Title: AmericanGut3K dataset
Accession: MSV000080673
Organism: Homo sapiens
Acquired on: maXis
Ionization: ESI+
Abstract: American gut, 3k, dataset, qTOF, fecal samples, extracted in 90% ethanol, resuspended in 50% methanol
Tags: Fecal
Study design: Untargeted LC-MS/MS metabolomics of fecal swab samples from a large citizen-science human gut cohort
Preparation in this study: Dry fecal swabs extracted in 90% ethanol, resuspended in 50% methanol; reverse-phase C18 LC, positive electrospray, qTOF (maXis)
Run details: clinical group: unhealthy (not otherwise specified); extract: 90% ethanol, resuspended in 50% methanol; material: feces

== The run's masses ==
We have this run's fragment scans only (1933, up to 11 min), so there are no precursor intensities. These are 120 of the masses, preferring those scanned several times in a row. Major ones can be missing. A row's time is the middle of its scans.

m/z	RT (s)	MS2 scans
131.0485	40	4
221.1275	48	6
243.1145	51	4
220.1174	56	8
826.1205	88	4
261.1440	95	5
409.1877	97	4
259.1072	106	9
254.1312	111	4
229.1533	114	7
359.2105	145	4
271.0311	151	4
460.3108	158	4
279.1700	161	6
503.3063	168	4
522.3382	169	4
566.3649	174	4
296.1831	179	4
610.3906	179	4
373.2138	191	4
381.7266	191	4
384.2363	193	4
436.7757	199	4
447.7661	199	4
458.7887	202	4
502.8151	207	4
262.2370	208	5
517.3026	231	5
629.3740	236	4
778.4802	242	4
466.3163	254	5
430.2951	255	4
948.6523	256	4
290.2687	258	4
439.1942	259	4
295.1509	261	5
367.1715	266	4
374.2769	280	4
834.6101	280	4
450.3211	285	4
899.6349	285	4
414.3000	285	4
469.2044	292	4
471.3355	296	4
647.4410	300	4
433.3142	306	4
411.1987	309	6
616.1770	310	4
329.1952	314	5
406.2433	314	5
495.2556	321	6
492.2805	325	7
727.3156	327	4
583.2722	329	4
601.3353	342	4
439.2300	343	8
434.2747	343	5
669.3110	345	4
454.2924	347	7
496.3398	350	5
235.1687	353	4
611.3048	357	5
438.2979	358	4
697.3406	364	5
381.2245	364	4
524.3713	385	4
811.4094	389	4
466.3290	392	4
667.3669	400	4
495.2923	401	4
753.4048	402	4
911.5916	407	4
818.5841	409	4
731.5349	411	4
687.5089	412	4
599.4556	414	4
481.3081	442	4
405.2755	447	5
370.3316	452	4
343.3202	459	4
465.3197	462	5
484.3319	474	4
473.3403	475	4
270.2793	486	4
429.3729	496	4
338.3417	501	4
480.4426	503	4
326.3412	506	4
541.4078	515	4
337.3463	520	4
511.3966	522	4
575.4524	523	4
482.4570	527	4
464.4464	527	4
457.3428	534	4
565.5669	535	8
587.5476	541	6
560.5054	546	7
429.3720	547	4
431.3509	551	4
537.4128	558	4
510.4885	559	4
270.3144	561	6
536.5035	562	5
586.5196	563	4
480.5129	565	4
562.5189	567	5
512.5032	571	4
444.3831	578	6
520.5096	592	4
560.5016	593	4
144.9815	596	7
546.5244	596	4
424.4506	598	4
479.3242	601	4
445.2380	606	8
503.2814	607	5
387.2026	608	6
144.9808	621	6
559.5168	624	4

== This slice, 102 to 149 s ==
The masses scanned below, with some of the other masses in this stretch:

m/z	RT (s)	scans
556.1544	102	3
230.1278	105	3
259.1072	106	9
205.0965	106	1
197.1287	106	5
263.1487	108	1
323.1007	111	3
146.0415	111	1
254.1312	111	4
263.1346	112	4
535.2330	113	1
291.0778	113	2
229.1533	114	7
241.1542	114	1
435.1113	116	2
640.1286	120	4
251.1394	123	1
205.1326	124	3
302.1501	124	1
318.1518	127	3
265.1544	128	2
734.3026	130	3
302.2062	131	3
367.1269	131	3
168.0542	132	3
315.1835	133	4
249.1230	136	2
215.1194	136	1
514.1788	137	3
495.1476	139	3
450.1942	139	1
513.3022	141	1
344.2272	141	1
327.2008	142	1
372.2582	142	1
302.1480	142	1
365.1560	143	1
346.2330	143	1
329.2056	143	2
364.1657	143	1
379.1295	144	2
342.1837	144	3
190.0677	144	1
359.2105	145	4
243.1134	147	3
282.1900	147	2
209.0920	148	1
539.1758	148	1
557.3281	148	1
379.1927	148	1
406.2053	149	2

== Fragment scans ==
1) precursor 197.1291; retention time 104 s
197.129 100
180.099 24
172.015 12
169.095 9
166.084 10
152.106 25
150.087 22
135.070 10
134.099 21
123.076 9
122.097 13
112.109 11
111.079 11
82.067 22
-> Best ion formula, uncertain: C10H17N2O2+. A better scan would help confirm this.

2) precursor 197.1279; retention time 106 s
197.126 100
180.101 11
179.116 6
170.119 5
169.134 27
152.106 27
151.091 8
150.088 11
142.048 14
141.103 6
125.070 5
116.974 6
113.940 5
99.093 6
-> Best ion formula, uncertain: C10H17N2O2+.

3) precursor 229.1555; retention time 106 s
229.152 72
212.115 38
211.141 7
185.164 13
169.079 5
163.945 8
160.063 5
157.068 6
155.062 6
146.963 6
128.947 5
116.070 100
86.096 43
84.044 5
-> Ranked ion formulas (unconfirmed): C11H21N2O3+ 0.56. If right, neutral C11H20N2O3, [M+H]+. If C11H21N2O3+: fragments: 185.164 C10H21N2O+, 116.070 C5H10NO2+, 86.096 C5H12N+, 84.044 C4H6NO+. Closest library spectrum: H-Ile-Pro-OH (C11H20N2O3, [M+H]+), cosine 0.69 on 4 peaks; too weak to name it.

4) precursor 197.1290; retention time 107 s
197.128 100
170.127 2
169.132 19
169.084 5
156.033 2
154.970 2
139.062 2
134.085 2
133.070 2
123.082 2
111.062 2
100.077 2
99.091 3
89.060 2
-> Best ion formula, uncertain: C10H17N2O2+. A better scan would help confirm this.

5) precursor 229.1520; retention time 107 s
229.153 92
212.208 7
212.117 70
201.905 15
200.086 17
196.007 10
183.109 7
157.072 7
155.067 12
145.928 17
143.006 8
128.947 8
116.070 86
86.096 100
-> Small ions: 86.096 C5H12N+.

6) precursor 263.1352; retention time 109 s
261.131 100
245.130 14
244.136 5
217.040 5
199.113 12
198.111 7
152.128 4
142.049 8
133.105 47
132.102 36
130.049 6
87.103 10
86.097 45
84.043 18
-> Best ion formula, uncertain: C12H20N2NaO3+. Another ion of the same compound would help confirm this.

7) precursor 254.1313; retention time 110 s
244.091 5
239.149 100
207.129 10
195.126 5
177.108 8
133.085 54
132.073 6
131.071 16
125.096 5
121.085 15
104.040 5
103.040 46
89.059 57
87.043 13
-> No confident match or formula.

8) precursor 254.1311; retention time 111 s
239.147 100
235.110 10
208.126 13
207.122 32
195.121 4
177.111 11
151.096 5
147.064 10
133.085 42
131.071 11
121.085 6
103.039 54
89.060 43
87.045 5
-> No confident match or formula.

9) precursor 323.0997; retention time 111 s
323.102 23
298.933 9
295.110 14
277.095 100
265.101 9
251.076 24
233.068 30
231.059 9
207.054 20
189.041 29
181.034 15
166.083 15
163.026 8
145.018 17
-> Reads as metal adduct ion.

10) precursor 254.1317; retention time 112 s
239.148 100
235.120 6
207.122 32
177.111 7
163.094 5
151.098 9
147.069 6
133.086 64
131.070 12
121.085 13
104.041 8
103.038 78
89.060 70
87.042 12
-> No annotation.

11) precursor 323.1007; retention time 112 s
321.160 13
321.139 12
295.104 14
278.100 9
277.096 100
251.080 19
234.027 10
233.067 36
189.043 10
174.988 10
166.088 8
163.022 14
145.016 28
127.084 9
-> Ion C18H15N2O4+, likely [M+H]+ of C18H14N2O4; structure open. A better scan would help confirm this.
Assigned peaks: m/z 233.067 C12H11NO4+•; m/z 251.080 C15H11N2O2+; m/z 277.096 C17H13N2O2+

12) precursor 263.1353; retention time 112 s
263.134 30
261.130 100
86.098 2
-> Best ion formula, uncertain: C12H20N2NaO3+. Another ion of the same compound would help confirm this.

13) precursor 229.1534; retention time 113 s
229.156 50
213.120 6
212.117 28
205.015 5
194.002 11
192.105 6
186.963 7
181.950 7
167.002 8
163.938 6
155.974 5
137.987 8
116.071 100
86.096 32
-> Ion C11H21N2O3+, likely [M+H]+ of C11H20N2O3; structure open. A better scan would help confirm this.
Assigned peaks: m/z 86.096 C5H12N+; m/z 116.071 C5H10NO2+; m/z 229.156 C11H21N2O3+ precursor

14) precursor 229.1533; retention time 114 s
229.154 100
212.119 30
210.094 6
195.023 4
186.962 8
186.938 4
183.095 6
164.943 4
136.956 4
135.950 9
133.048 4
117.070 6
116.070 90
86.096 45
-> Ion C11H21N2O3+, likely [M+H]+ of C11H20N2O3; structure open. A better scan would help confirm this.
Ranked candidates for C11H20N2O3 [M+H]+: H-Ile-Pro-OH, CCC(C)C(N)C(=O)N1CCCC1C(=O)O: 0.16; Leucylproline, CC(C)CC(N)C(=O)N1CCCC1C(=O)O: 0.12; not listed: 0.72
Assigned peaks: m/z 86.096 C5H12N+; m/z 116.070 C5H10NO2+; m/z 229.154 C11H21N2O3+ precursor

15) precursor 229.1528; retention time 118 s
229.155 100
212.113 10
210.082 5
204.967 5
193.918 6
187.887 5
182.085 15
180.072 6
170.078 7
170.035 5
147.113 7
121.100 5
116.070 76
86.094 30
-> Ion C11H21N2O3+, likely [M+H]+ of C11H20N2O3; structure open. Likely class: Carboxylic acids and derivatives. A better scan would help confirm this.
Ranked candidates for C11H20N2O3 [M+H]+: H-Ile-Pro-OH, CCC(C)C(N)C(=O)N1CCCC1C(=O)O: 0.16; Leucylproline, CC(C)CC(N)C(=O)N1CCCC1C(=O)O: 0.11; not listed: 0.73
Assigned peaks: m/z 116.070 C5H10NO2+; m/z 121.100 C9H13+; m/z 147.113 C6H15N2O2+; m/z 229.155 C11H21N2O3+ precursor

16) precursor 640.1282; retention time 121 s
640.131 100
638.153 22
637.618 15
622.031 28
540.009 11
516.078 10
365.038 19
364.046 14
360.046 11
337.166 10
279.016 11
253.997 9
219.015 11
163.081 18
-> Unknown.

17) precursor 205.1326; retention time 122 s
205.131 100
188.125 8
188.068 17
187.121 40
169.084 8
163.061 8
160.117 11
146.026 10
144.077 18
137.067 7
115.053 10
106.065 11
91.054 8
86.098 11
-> The ion is C12H17N2O+. A better scan would help confirm this.

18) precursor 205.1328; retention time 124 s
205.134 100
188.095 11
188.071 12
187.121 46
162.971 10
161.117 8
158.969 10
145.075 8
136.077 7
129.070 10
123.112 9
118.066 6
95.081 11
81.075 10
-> The ion is C12H17N2O+. A better scan would help confirm this.

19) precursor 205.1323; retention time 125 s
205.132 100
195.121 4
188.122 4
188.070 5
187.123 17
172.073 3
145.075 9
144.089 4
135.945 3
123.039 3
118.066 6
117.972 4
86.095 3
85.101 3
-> The ion is C12H17N2O+. A better scan would help confirm this.

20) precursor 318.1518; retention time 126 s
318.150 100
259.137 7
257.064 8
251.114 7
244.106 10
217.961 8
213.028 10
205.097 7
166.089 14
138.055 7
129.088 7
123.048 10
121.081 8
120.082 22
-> Small ions: 138.055 C7H8NO2+.

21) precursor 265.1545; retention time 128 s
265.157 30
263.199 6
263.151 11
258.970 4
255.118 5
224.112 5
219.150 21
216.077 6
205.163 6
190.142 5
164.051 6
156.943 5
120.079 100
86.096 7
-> Ion C14H21N2O3+, likely [M+H]+ of C14H20N2O3; structure open.

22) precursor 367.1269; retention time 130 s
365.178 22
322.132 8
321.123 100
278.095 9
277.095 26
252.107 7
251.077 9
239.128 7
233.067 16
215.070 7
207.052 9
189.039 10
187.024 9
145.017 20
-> Ion C20H19N2O5+, likely [M+H]+ of C20H18N2O5; structure open. A better scan would help confirm this.
Assigned peaks: m/z 215.070 C13H11O3+; m/z 233.067 C12H11NO4+•; m/z 277.095 C17H13N2O2+; m/z 321.123 C19H17N2O3+

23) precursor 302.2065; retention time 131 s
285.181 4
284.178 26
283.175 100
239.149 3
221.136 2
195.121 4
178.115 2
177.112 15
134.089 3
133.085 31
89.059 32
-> Probably not a sample metabolite as such: magnesium adduct ion, MgC16H31O2Na+.

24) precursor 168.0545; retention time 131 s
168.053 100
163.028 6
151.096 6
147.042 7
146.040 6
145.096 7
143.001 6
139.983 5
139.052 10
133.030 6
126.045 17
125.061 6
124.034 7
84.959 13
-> Precursor loses C2H2O to 126.045.

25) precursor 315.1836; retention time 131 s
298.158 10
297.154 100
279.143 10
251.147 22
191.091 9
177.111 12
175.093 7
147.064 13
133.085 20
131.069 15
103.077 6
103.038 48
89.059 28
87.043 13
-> Probably not a sample metabolite as such: magnesium adduct ion, MgC15H31O3S+.

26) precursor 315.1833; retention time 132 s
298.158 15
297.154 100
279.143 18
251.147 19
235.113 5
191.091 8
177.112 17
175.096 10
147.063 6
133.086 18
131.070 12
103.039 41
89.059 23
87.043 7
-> Probably not a sample metabolite as such: magnesium adduct ion, MgC15H31O3S+.

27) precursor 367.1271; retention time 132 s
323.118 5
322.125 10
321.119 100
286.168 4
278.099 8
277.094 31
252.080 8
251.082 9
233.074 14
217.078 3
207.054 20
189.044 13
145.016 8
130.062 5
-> Best ion formula, uncertain: C20H19N2O5+. A better scan would help confirm this.

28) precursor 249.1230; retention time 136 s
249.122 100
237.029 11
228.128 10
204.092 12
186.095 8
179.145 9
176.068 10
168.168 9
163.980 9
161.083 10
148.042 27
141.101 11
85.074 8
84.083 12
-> Best ion formula, uncertain: C13H17N2O3+.

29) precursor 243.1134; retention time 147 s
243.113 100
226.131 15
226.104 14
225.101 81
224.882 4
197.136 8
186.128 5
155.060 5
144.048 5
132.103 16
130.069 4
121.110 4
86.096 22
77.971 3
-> Ion C14H15N2O2+, likely [M+H]+ of C14H14N2O2; structure open. A better scan would help confirm this.
Assigned peaks: m/z 155.060 C10H7N2+; m/z 225.101 C14H13N2O+; m/z 243.113 C14H15N2O2+ precursor

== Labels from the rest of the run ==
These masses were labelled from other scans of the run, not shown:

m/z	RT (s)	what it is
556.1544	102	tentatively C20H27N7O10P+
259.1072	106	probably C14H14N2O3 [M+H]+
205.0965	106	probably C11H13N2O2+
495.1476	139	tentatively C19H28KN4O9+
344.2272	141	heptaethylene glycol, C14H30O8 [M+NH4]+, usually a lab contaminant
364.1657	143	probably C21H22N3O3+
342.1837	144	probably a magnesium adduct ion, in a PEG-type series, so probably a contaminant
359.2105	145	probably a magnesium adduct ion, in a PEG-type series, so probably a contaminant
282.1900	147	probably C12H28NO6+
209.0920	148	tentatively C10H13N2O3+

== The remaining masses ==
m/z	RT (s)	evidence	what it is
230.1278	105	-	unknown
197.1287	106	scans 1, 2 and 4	tentatively C10H17N2O2+
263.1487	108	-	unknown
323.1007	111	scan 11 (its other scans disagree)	probably C18H14N2O4 [M+H]+
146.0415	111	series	likely an ethoxylated polymer, in a series 44.026 Da apart in neutral mass
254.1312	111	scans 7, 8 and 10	unknown
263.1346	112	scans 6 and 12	tentatively C12H20N2NaO3+
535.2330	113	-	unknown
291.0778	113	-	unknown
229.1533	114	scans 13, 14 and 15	probably C11H20N2O3 [M+H]+
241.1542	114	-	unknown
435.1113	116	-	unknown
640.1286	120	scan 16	unknown
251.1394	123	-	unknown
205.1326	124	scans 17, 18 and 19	probably C12H17N2O+
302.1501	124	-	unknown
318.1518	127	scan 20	unknown
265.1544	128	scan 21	probably C14H20N2O3 [M+H]+
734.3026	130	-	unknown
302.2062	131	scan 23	probably a magnesium adduct ion
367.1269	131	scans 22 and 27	probably C20H18N2O5 [M+H]+
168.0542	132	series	likely an ethoxylated polymer, in a series 44.026 Da apart in neutral mass
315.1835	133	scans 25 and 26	probably a magnesium adduct ion, in a PEG-type series, so probably a contaminant
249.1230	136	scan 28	tentatively C13H17N2O3+
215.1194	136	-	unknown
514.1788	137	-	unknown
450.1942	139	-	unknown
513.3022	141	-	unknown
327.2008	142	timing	probably [M+H]+ of the molecule that gives 344.2272 (heptaethylene glycol), usually a lab contaminant
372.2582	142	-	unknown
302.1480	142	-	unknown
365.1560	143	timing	probably [M+K]+ of the molecule that gives 344.2272 (heptaethylene glycol), usually a lab contaminant
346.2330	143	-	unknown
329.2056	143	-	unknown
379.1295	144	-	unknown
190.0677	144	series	likely an ethoxylated polymer, in a series 44.026 Da apart in neutral mass
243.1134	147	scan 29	probably C14H14N2O2 [M+H]+
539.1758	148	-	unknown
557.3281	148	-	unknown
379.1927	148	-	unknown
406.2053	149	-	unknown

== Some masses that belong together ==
- At 141 s, 3 masses probably come from one molecule, heptaethylene glycol (C14H30O8), usually a lab contaminant: 344.2272 [M+NH4]+, 327.2008 [M+H]+ and 365.1560 [M+K]+.